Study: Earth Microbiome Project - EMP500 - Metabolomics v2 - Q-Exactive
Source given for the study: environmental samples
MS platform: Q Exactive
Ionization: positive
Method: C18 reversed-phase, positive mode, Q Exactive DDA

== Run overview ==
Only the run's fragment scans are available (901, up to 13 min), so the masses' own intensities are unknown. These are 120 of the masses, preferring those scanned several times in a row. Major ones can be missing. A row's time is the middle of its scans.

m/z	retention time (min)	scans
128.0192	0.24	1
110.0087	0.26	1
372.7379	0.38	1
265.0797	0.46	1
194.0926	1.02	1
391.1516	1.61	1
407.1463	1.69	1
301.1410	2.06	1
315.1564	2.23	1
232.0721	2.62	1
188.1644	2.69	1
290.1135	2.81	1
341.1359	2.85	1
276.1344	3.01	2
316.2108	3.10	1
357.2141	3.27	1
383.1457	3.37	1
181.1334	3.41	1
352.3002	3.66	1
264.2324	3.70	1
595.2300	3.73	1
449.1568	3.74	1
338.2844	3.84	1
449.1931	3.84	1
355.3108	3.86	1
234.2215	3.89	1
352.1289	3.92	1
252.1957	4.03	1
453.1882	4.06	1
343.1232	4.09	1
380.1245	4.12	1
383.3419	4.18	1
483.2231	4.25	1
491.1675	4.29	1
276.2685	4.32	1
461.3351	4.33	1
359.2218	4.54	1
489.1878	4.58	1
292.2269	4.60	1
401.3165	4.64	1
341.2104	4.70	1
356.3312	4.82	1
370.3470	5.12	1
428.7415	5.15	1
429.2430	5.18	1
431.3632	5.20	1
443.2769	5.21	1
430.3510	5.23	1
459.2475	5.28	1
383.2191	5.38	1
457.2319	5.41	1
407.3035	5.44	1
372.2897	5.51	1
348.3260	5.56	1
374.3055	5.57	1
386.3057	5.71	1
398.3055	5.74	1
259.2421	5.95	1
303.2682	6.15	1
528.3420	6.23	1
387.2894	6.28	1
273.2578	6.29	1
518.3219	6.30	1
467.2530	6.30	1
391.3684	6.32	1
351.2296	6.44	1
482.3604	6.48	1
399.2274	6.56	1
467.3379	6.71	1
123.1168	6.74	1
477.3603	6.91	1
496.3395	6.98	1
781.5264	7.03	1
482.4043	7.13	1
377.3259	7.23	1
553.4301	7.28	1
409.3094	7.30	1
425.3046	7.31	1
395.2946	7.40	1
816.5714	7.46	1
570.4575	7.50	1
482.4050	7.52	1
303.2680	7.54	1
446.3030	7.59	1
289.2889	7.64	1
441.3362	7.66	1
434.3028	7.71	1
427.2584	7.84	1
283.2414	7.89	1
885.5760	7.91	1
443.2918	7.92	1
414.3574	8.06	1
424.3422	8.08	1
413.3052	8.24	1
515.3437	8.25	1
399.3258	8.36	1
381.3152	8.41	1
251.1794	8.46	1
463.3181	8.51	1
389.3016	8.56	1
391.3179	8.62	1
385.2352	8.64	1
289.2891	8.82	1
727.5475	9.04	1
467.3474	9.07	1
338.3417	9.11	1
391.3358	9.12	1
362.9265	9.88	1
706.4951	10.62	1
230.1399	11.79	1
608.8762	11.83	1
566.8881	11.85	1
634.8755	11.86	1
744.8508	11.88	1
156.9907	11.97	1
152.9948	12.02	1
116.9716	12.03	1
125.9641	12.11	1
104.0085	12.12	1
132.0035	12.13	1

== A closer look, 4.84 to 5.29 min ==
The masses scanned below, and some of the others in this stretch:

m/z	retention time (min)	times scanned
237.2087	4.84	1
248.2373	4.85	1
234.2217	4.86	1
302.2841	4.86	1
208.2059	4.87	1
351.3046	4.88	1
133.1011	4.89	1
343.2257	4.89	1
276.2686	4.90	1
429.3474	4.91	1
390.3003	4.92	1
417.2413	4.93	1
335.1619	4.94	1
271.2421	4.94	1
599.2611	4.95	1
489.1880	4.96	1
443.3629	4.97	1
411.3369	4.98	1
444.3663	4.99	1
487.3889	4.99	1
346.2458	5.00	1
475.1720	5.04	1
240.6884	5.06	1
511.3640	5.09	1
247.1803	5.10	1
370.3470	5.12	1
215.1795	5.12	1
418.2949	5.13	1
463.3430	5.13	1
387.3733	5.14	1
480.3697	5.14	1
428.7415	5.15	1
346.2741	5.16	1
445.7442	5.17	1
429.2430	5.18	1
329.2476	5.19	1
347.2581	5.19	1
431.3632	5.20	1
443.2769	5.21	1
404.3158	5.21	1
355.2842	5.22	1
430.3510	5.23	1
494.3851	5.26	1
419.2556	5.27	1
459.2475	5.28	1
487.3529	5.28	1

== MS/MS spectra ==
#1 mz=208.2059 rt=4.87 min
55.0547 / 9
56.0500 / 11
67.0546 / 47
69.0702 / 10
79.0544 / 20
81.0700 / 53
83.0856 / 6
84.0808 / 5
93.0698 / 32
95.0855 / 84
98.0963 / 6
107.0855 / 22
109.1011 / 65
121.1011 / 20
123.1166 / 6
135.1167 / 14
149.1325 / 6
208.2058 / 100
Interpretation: Ion C14H26N+, likely [M+H]+ of C14H25N; structure open.
Assigned peaks: m/z 55.0547 C4H7+; m/z 56.0500 C3H6N+; m/z 67.0546 C5H7+; m/z 69.0702 C5H9+; m/z 79.0544 C6H7+; m/z 81.0700 C6H9+; m/z 83.0856 C6H11+; m/z 84.0808 C5H10N+; m/z 93.0698 C7H9+; m/z 95.0855 C7H11+; m/z 98.0963 C6H12N+; m/z 107.0855 C8H11+; m/z 109.1011 C8H13+ (C6H13N lost); m/z 123.1166 C9H15+ (C5H11N lost); m/z 135.1167 C10H15+ (C4H11N lost); m/z 149.1325 C11H17+ (C3H9N lost); m/z 208.2058 precursor

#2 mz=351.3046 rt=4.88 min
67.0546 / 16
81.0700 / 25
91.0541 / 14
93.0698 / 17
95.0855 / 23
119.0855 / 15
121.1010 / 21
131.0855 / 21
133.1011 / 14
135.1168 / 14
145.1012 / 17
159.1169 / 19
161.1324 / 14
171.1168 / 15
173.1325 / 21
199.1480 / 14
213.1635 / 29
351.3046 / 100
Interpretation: Best ion formula, uncertain: C26H39+.
Assigned peaks: m/z 67.0546 C5H7+; m/z 81.0700 C6H9+; m/z 91.0541 C7H7+; m/z 93.0698 C7H9+; m/z 95.0855 C7H11+; m/z 119.0855 C9H11+; m/z 131.0855 C10H11+; m/z 133.1011 C10H13+; m/z 135.1168 C10H15+; m/z 145.1012 C11H13+; m/z 159.1169 C12H15+; m/z 161.1324 C12H17+; m/z 171.1168 C13H15+; m/z 173.1325 C13H17+; m/z 199.1480 C15H19+; m/z 213.1635 C16H21+; m/z 351.3046 precursor

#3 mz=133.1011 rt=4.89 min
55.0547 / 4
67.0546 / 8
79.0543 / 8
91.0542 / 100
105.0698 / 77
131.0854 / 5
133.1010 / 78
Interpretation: The ion is C10H13+.
Assigned peaks: m/z 55.0547 C4H7+ (C6H6 lost); m/z 67.0546 C5H7+ (C5H6 lost); m/z 79.0543 C6H7+ (C4H6 lost); m/z 91.0542 C7H7+ (C3H6 lost); m/z 105.0698 C8H9+ (C2H4 lost); m/z 133.1010 precursor

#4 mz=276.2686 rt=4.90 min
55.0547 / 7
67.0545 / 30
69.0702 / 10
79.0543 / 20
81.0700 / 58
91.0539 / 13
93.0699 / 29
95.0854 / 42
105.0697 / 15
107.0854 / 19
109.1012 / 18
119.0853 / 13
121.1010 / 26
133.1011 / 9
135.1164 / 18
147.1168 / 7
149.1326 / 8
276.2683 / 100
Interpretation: The ion is C19H34N+.
Assigned peaks: m/z 55.0547 C4H7+; m/z 67.0545 C5H7+; m/z 69.0702 C5H9+; m/z 79.0543 C6H7+; m/z 81.0700 C6H9+; m/z 91.0539 C7H7+; m/z 93.0699 C7H9+; m/z 95.0854 C7H11+; m/z 105.0697 C8H9+; m/z 107.0854 C8H11+; m/z 109.1012 C8H13+; m/z 119.0853 C9H11+; m/z 133.1011 C10H13+; m/z 135.1164 C10H15+; m/z 147.1168 C11H15+; m/z 149.1326 C11H17+; m/z 276.2683 precursor

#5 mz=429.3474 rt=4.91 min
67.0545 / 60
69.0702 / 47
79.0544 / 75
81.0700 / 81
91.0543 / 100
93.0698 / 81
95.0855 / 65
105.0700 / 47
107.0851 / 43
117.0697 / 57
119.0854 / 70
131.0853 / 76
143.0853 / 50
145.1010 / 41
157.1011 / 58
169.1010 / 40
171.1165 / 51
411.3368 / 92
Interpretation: Ion C27H45N2O2+; neutral C27H44N2O2, RDBE 7; structure open.
Assigned peaks: m/z 67.0545 C5H7+; m/z 69.0702 C5H9+; m/z 79.0544 C6H7+; m/z 81.0700 C6H9+; m/z 91.0543 C7H7+; m/z 93.0698 C7H9+; m/z 95.0855 C7H11+; m/z 105.0700 C8H9+; m/z 107.0851 C8H11+; m/z 117.0697 C9H9+; m/z 119.0854 C9H11+; m/z 131.0853 C10H11+; m/z 143.0853 C11H11+; m/z 145.1010 C11H13+; m/z 157.1011 C12H13+; m/z 169.1010 C13H13+; m/z 171.1165 C13H15+; m/z 411.3368 C27H43N2O+ (H2O lost)

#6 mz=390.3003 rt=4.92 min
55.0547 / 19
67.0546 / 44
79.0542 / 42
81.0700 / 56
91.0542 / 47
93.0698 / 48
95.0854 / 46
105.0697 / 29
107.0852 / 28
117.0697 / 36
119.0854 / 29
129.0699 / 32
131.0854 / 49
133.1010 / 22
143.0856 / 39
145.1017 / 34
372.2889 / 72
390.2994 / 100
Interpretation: The ion is C24H40NO3+.
Assigned peaks: m/z 55.0547 C4H7+; m/z 67.0546 C5H7+; m/z 79.0542 C6H7+; m/z 81.0700 C6H9+; m/z 91.0542 C7H7+; m/z 93.0698 C7H9+; m/z 95.0854 C7H11+; m/z 105.0697 C8H9+; m/z 107.0852 C8H11+; m/z 117.0697 C9H9+; m/z 119.0854 C9H11+; m/z 129.0699 C10H9+; m/z 131.0854 C10H11+; m/z 133.1010 C10H13+; m/z 143.0856 C11H11+; m/z 145.1017 C11H13+; m/z 372.2889 C24H38NO2+ (H2O lost); m/z 390.2994 precursor

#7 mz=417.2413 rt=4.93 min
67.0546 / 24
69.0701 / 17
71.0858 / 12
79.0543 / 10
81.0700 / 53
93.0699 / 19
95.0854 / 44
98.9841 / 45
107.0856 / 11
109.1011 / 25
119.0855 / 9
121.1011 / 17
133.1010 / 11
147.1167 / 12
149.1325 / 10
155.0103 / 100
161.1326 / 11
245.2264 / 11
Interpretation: Best ion formula, uncertain: C21H38O6P+.
Candidates for C21H37O6P [M+H]+, with the chance of each: 0.26 CPA(18:2(9Z,12Z)/0:0), CCCCCC=CCC=CCCCCCCCC(=O)OCC1COP(=O)(O)O1; 0.74 something else
Assigned peaks: m/z 67.0546 C5H7+; m/z 69.0701 C5H9+; m/z 71.0858 C5H11+; m/z 79.0543 C6H7+; m/z 81.0700 C6H9+; m/z 93.0699 C7H9+; m/z 95.0854 C7H11+; m/z 98.9841 H4O4P+; m/z 107.0856 C8H11+; m/z 109.1011 C8H13+; m/z 119.0855 C9H11+; m/z 133.1010 C10H13+; m/z 147.1167 C11H15+; m/z 149.1325 C11H17+; m/z 155.0103 C3H8O5P+; m/z 161.1326 C12H17+; m/z 245.2264 C18H29+

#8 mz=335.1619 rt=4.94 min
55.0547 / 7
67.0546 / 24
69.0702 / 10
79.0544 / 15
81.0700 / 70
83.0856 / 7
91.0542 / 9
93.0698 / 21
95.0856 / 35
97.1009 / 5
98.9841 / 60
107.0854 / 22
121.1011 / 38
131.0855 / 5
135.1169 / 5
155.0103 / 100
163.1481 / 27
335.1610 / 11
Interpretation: The ion is C20H24NaO3+. This ion alone may not settle the call.
Assigned peaks: m/z 55.0547 C4H7+; m/z 67.0546 C5H7+; m/z 69.0702 C5H9+; m/z 79.0544 C6H7+; m/z 81.0700 C6H9+; m/z 83.0856 C6H11+; m/z 91.0542 C7H7+; m/z 93.0698 C7H9+; m/z 95.0856 C7H11+; m/z 97.1009 C7H13+; m/z 107.0854 C8H11+; m/z 131.0855 C10H11+; m/z 135.1169 C10H15+; m/z 163.1481 C12H19+; m/z 335.1610 precursor

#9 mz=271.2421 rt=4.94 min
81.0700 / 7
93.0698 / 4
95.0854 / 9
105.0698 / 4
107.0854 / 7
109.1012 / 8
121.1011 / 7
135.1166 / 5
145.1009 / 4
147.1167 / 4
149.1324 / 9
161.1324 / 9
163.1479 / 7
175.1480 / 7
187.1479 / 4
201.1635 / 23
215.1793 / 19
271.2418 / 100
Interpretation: The ion is C20H31+.
Assigned peaks: m/z 81.0700 C6H9+; m/z 93.0698 C7H9+; m/z 95.0854 C7H11+; m/z 105.0698 C8H9+; m/z 107.0854 C8H11+; m/z 109.1012 C8H13+; m/z 135.1166 C10H15+; m/z 145.1009 C11H13+; m/z 147.1167 C11H15+; m/z 149.1324 C11H17+; m/z 161.1324 C12H17+; m/z 163.1479 C12H19+; m/z 175.1480 C13H19+ (C7H12 lost); m/z 187.1479 C14H19+ (C6H12 lost); m/z 201.1635 C15H21+ (C5H10 lost); m/z 215.1793 C16H23+ (C4H8 lost); m/z 271.2418 precursor

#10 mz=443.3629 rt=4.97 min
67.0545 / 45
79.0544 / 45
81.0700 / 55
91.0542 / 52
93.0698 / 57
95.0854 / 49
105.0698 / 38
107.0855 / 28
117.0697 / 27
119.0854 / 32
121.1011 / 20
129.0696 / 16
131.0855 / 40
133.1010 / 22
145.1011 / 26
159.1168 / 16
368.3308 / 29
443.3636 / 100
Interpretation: Best ion formula, uncertain: C28H47N2O2+.
Assigned peaks: m/z 67.0545 C5H7+; m/z 79.0544 C6H7+; m/z 81.0700 C6H9+; m/z 91.0542 C7H7+; m/z 93.0698 C7H9+; m/z 95.0854 C7H11+; m/z 105.0698 C8H9+; m/z 107.0855 C8H11+; m/z 117.0697 C9H9+; m/z 119.0854 C9H11+; m/z 129.0696 C10H9+; m/z 131.0855 C10H11+; m/z 133.1010 C10H13+; m/z 145.1011 C11H13+; m/z 159.1168 C12H15+; m/z 368.3308 C26H42N+ (C2H5NO2 lost); m/z 443.3636 precursor

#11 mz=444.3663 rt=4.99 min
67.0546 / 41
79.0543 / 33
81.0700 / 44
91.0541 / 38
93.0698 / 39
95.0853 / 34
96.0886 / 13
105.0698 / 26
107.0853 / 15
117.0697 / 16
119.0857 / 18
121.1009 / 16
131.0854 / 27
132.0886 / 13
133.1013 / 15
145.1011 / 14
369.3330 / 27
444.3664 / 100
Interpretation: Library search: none. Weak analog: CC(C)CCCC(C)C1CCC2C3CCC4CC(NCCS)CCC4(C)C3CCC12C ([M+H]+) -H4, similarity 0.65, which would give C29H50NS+. Formula candidates: C29H50NS+ 0.10. Low-mass fragments fit 145.1011 C11H13+, 133.1013 C10H13+, 131.0854 C10H11+, 119.0857 C9H11+, 117.0697 C9H9+, 107.0853 C8H11+, 105.0698 C8H9+, 95.0853 C7H11+, 93.0698 C7H9+, 91.0541 C7H7+, 81.0700 C6H9+, 79.0543 C6H7+, 67.0546 C5H7+. Possible markers: 91.0541 (benzyl or tropylium).

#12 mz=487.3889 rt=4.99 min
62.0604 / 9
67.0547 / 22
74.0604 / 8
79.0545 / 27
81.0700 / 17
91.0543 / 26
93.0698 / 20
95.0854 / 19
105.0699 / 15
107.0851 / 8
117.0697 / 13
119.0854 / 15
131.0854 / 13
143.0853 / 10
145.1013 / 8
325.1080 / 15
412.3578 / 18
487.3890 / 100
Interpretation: Best ion formula, uncertain: C30H51N2O3+.
Assigned peaks: m/z 62.0604 C2H8NO+; m/z 67.0547 C5H7+; m/z 74.0604 C3H8NO+; m/z 79.0545 C6H7+; m/z 81.0700 C6H9+; m/z 91.0543 C7H7+; m/z 93.0698 C7H9+; m/z 95.0854 C7H11+; m/z 105.0699 C8H9+; m/z 107.0851 C8H11+; m/z 117.0697 C9H9+; m/z 119.0854 C9H11+; m/z 131.0854 C10H11+; m/z 143.0853 C11H11+; m/z 145.1013 C11H13+; m/z 412.3578 C28H46NO+ (C2H5NO2 lost); m/z 487.3890 precursor

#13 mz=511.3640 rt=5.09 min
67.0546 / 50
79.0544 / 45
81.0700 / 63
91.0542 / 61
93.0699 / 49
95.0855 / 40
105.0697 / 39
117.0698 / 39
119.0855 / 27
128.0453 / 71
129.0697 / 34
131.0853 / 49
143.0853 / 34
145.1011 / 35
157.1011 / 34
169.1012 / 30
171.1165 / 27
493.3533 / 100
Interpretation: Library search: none. Formula candidates: C30H47N4O3+ 0.38. Losses from the precursor: H2O to 493.3533. Low-mass fragments fit 171.1165 C13H15+, 169.1012 C13H13+, 157.1011 C12H13+, 145.1011 C11H13+, 143.0853 C11H11+, 131.0853 C10H11+, 129.0697 C10H9+, 119.0855 C9H11+, 117.0698 C9H9+, 105.0697 C8H9+, 95.0855 C7H11+, 93.0699 C7H9+, 91.0542 C7H7+, 81.0700 C6H9+, 79.0544 C6H7+, 67.0546 C5H7+. Possible markers: 91.0542 (benzyl or tropylium).

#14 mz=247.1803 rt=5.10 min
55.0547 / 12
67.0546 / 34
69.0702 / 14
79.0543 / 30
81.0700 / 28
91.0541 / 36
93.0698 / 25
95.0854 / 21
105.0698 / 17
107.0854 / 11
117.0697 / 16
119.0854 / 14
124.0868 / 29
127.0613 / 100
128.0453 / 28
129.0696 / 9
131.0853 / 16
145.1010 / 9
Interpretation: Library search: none. Formula: undetermined. Low-mass fragments fit 145.1010 C11H13+, 131.0853 C10H11+, 129.0696 C10H9+, 119.0854 C9H11+, 117.0697 C9H9+, 107.0854 C8H11+, 105.0698 C8H9+, 95.0854 C7H11+, 93.0698 C7H9+, 91.0541 C7H7+, 81.0700 C6H9+, 79.0543 C6H7+, 69.0702 C5H9+, 67.0546 C5H7+, 55.0547 C4H7+. Possible markers: 91.0541 (benzyl or tropylium).

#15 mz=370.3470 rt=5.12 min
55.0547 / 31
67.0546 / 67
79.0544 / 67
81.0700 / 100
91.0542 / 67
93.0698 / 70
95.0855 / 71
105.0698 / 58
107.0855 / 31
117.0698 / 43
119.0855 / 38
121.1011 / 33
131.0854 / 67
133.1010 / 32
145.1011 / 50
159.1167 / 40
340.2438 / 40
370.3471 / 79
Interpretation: The ion is C26H44N+. This ion alone may not settle the call.
Assigned peaks: m/z 55.0547 C4H7+; m/z 67.0546 C5H7+; m/z 79.0544 C6H7+; m/z 81.0700 C6H9+; m/z 91.0542 C7H7+; m/z 93.0698 C7H9+; m/z 95.0855 C7H11+; m/z 105.0698 C8H9+; m/z 107.0855 C8H11+; m/z 117.0698 C9H9+; m/z 119.0855 C9H11+; m/z 131.0854 C10H11+; m/z 133.1010 C10H13+; m/z 145.1011 C11H13+; m/z 159.1167 C12H15+; m/z 370.3471 precursor

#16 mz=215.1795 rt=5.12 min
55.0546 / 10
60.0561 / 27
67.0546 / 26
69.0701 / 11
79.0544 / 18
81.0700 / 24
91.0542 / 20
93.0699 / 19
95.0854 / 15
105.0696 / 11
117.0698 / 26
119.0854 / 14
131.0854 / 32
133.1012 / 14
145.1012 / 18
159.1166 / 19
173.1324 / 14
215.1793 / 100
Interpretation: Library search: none. Formula: undetermined. Losses from the precursor: C3H6 to 173.1324, C4H8 to 159.1166. Low-mass fragments fit 173.1324 C13H17+, 159.1166 C12H15+, 145.1012 C11H13+, 133.1012 C10H13+, 131.0854 C10H11+, 119.0854 C9H11+, 117.0698 C9H9+, 105.0696 C8H9+, 95.0854 C7H11+, 93.0699 C7H9+, 91.0542 C7H7+, 81.0700 C6H9+, 79.0544 C6H7+, 69.0701 C5H9+, 67.0546 C5H7+, 55.0546 C4H7+. Possible markers: 91.0542 (benzyl or tropylium).

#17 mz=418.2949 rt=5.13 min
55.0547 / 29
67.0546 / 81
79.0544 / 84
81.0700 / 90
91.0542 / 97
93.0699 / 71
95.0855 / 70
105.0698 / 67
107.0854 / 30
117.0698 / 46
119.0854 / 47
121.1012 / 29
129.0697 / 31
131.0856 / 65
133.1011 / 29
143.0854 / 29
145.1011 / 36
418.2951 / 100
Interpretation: The ion is C25H40NO4+.
Assigned peaks: m/z 55.0547 C4H7+; m/z 67.0546 C5H7+; m/z 79.0544 C6H7+; m/z 81.0700 C6H9+; m/z 91.0542 C7H7+; m/z 93.0699 C7H9+; m/z 95.0855 C7H11+; m/z 105.0698 C8H9+; m/z 107.0854 C8H11+; m/z 117.0698 C9H9+; m/z 119.0854 C9H11+; m/z 129.0697 C10H9+; m/z 131.0856 C10H11+; m/z 133.1011 C10H13+; m/z 143.0854 C11H11+; m/z 145.1011 C11H13+; m/z 418.2951 precursor

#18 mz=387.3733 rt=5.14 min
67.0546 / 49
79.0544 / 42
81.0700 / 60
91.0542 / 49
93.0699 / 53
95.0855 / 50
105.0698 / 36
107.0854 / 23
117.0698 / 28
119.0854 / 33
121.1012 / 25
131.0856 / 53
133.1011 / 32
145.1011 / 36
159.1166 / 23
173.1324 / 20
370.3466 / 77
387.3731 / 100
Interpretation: Ion C26H47N2+, likely [M+H]+ of C26H46N2; structure open.
Candidates for C26H46N2 [M+H]+, with the chance of each: 0.13 NCCCCC=CCC=CCC=CCC=CCC=CCCCCCCCCN (in silico); 0.87 something else
Assigned peaks: m/z 67.0546 C5H7+; m/z 79.0544 C6H7+; m/z 81.0700 C6H9+; m/z 91.0542 C7H7+; m/z 93.0699 C7H9+; m/z 95.0855 C7H11+; m/z 105.0698 C8H9+; m/z 107.0854 C8H11+; m/z 117.0698 C9H9+; m/z 119.0854 C9H11+; m/z 131.0856 C10H11+; m/z 133.1011 C10H13+; m/z 145.1011 C11H13+; m/z 159.1166 C12H15+; m/z 173.1324 C13H17+; m/z 370.3466 C26H44N+ (NH3 lost); m/z 387.3731 precursor

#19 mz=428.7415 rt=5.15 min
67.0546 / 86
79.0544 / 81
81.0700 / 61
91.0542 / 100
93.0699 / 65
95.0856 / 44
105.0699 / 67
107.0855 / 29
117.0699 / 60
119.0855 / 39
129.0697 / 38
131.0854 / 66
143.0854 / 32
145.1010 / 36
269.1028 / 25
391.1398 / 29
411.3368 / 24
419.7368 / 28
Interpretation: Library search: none. Formula: undetermined. Low-mass fragments fit 145.1010 C11H13+, 143.0854 C11H11+, 131.0854 C10H11+, 129.0697 C10H9+, 119.0855 C9H11+, 117.0699 C9H9+, 107.0855 C8H11+, 105.0699 C8H9+, 95.0856 C7H11+, 93.0699 C7H9+, 91.0542 C7H7+, 81.0700 C6H9+, 79.0544 C6H7+, 67.0546 C5H7+. Possible markers: 91.0542 (benzyl or tropylium).

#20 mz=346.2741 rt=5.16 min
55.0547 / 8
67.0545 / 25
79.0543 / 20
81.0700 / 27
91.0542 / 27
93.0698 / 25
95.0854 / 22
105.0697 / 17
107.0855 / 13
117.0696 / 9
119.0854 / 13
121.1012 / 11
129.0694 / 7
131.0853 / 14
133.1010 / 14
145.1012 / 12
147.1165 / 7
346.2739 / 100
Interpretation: The ion is C22H36NO2+.
Assigned peaks: m/z 55.0547 C4H7+; m/z 67.0545 C5H7+; m/z 79.0543 C6H7+; m/z 81.0700 C6H9+; m/z 91.0542 C7H7+; m/z 93.0698 C7H9+; m/z 95.0854 C7H11+; m/z 105.0697 C8H9+; m/z 107.0855 C8H11+; m/z 117.0696 C9H9+; m/z 119.0854 C9H11+; m/z 129.0694 C10H9+; m/z 131.0853 C10H11+; m/z 133.1010 C10H13+; m/z 145.1012 C11H13+; m/z 147.1165 C11H15+; m/z 346.2739 precursor

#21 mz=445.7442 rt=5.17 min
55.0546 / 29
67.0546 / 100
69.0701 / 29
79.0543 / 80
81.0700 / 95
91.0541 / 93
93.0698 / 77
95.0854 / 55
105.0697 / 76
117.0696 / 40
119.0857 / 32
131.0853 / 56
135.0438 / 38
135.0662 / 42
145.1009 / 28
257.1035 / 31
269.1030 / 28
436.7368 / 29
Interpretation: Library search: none. Formula: undetermined. Low-mass fragments fit 145.1009 C11H13+, 135.0662 C6H7N4+, 131.0853 C10H11+, 119.0857 C9H11+, 117.0696 C9H9+, 105.0697 C8H9+, 95.0854 C7H11+, 93.0698 C7H9+, 91.0541 C7H7+, 81.0700 C6H9+, 79.0543 C6H7+, 69.0701 C5H9+, 67.0546 C5H7+, 55.0546 C4H7+. Possible markers: 91.0541 (benzyl or tropylium).

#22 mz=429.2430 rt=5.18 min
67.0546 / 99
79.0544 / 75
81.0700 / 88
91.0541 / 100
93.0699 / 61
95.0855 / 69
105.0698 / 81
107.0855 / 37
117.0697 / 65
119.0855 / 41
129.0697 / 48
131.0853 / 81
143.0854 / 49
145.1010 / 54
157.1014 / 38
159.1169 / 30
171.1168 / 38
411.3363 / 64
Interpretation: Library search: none. Formula: undetermined. Low-mass fragments fit 171.1168 C13H15+, 159.1169 C12H15+, 157.1014 C12H13+, 145.1010 C11H13+, 143.0854 C11H11+, 131.0853 C10H11+, 129.0697 C10H9+, 119.0855 C9H11+, 117.0697 C9H9+, 107.0855 C8H11+, 105.0698 C8H9+, 95.0855 C7H11+, 93.0699 C7H9+, 91.0541 C7H7+, 81.0700 C6H9+, 79.0544 C6H7+, 67.0546 C5H7+. Possible markers: 91.0541 (benzyl or tropylium).

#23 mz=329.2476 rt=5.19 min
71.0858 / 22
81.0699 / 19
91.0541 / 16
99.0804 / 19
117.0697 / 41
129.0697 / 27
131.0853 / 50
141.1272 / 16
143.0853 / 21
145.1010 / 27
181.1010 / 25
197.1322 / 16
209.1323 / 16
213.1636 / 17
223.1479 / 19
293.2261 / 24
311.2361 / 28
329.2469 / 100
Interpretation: The ion is C22H33O2+.
Assigned peaks: m/z 71.0858 C5H11+; m/z 81.0699 C6H9+; m/z 91.0541 C7H7+; m/z 99.0804 C6H11O+; m/z 117.0697 C9H9+; m/z 129.0697 C10H9+; m/z 131.0853 C10H11+; m/z 141.1272 C9H17O+; m/z 143.0853 C11H11+; m/z 145.1010 C11H13+; m/z 197.1322 C15H17+; m/z 213.1636 C16H21+; m/z 293.2261 C22H29+ (2 H2O lost); m/z 311.2361 C22H31O+ (H2O lost); m/z 329.2469 precursor

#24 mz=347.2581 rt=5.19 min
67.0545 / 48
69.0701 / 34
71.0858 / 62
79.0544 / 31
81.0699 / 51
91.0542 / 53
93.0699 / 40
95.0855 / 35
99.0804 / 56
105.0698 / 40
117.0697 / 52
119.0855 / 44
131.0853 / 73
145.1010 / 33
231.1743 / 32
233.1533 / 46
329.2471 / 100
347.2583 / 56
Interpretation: The ion is C22H35O3+.
Assigned peaks: m/z 67.0545 C5H7+; m/z 69.0701 C5H9+; m/z 71.0858 C5H11+; m/z 79.0544 C6H7+; m/z 81.0699 C6H9+; m/z 91.0542 C7H7+; m/z 93.0699 C7H9+; m/z 95.0855 C7H11+; m/z 99.0804 C6H11O+; m/z 105.0698 C8H9+; m/z 117.0697 C9H9+; m/z 119.0855 C9H11+; m/z 131.0853 C10H11+; m/z 145.1010 C11H13+; m/z 231.1743 C16H23O+; m/z 233.1533 C15H21O2+; m/z 329.2471 C22H33O2+ (H2O lost); m/z 347.2583 precursor

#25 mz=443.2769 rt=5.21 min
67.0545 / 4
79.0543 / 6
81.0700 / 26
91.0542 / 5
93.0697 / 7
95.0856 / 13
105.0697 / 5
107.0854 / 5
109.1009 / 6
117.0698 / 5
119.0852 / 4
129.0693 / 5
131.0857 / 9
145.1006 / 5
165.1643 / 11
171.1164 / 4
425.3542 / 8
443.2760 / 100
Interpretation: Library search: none. Formula: undetermined. Low-mass fragments fit 171.1164 C13H15+, 131.0857 C10H11+, 119.0852 C9H11+, 117.0698 C9H9+, 109.1009 C8H13+, 107.0854 C8H11+, 105.0697 C8H9+, 95.0856 C7H11+, 93.0697 C7H9+, 91.0542 C7H7+, 81.0700 C6H9+, 79.0543 C6H7+, 67.0545 C5H7+. Possible markers: 91.0542 (benzyl or tropylium).

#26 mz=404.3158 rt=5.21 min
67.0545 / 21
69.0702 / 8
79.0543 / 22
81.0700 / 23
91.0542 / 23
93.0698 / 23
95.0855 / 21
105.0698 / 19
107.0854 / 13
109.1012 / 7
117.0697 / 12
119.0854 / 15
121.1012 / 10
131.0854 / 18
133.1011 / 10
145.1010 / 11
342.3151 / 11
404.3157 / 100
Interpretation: The ion is C25H42NO3+.
Assigned peaks: m/z 67.0545 C5H7+; m/z 69.0702 C5H9+; m/z 79.0543 C6H7+; m/z 81.0700 C6H9+; m/z 91.0542 C7H7+; m/z 93.0698 C7H9+; m/z 95.0855 C7H11+; m/z 105.0698 C8H9+; m/z 107.0854 C8H11+; m/z 109.1012 C8H13+; m/z 117.0697 C9H9+; m/z 119.0854 C9H11+; m/z 131.0854 C10H11+; m/z 133.1011 C10H13+; m/z 145.1010 C11H13+; m/z 342.3151 C24H40N+ (CH2O3 lost); m/z 404.3157 precursor

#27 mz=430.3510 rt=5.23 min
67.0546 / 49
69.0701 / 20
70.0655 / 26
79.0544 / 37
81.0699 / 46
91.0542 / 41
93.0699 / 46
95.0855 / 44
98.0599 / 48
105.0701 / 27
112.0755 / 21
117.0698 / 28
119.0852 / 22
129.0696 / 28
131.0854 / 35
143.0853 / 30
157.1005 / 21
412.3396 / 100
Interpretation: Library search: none. Formula: undetermined. Losses from the precursor: H2O to 412.3396. Low-mass fragments fit 143.0853 C11H11+, 131.0854 C10H11+, 129.0696 C10H9+, 119.0852 C9H11+, 117.0698 C9H9+, 112.0755 C6H10NO+, 105.0701 C8H9+, 98.0599 C5H8NO+, 95.0855 C7H11+, 93.0699 C7H9+, 91.0542 C7H7+, 81.0699 C6H9+, 79.0544 C6H7+, 70.0655 C4H8N+, 69.0701 C5H9+, 67.0546 C5H7+. Possible markers: 91.0542 (benzyl or tropylium), 70.0655 (proline immonium).

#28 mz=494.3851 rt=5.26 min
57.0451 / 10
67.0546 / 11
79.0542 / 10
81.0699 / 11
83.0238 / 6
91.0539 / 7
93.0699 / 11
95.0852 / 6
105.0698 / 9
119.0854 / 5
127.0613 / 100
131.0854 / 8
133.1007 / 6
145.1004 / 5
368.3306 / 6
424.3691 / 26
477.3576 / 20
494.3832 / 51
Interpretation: Best ion formula, uncertain: C30H48N5O+.
Assigned peaks: m/z 57.0451 C2H5N2+; m/z 67.0546 C5H7+; m/z 79.0542 C6H7+; m/z 81.0699 C6H9+; m/z 83.0238 C3H3N2O+; m/z 91.0539 C7H7+; m/z 93.0699 C7H9+; m/z 95.0852 C7H11+; m/z 105.0698 C8H9+; m/z 119.0854 C9H11+; m/z 127.0613 C4H7N4O+; m/z 131.0854 C10H11+; m/z 133.1007 C10H13+; m/z 145.1004 C11H13+; m/z 368.3306 C26H42N+; m/z 424.3691 C28H46N3+ (C2H2N2O lost); m/z 477.3576 C30H45N4O+ (NH3 lost); m/z 494.3832 precursor

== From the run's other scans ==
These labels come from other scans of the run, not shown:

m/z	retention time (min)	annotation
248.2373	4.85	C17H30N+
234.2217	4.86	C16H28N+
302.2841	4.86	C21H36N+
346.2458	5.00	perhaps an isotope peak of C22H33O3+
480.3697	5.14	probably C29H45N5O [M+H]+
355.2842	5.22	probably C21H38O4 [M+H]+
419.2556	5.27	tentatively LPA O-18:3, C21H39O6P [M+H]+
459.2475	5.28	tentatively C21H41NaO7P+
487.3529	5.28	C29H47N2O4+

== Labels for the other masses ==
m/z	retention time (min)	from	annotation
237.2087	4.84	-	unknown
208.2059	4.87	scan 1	probably C14H25N [M+H]+
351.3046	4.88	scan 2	tentatively C26H39+
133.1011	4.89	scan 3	C10H13+
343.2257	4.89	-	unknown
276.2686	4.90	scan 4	C19H34N+
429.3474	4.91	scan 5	C27H45N2O2+
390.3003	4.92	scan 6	C24H40NO3+
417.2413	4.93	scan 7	tentatively C21H38O6P+
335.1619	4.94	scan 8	probably C20H24NaO3+
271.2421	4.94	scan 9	C20H31+
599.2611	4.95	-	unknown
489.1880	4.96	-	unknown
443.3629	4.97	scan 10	tentatively C28H47N2O2+
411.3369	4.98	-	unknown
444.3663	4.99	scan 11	unknown
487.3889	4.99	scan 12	tentatively C30H51N2O3+
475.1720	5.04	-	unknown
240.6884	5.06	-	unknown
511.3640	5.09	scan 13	unknown
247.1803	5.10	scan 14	unknown
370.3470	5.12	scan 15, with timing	probably [M+H-NH3]+ of the molecule that gives 387.3733 (C26H46N2)
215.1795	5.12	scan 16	unknown
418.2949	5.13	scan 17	C25H40NO4+
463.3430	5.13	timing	probably [M+H-NH3]+ of the molecule that gives 480.3697 (C29H45N5O)
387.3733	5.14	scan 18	probably C26H46N2 [M+H]+
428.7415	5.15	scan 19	unknown
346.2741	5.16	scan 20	C22H36NO2+
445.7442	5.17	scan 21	unknown
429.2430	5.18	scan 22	unknown
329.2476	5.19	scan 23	C22H33O2+
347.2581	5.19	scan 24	C22H35O3+
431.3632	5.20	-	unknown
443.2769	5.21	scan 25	unknown
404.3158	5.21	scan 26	C25H42NO3+
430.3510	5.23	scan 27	unknown
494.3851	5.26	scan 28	tentatively C30H48N5O+

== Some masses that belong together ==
- At 5.14 min, 2 masses probably come from one molecule, C26H46N2: 387.3733 [M+H]+ and 370.3470 [M+H-NH3]+.
- At 5.14 min, 2 masses probably come from one molecule, C29H45N5O: 480.3697 [M+H]+ and 463.3430 [M+H-NH3]+.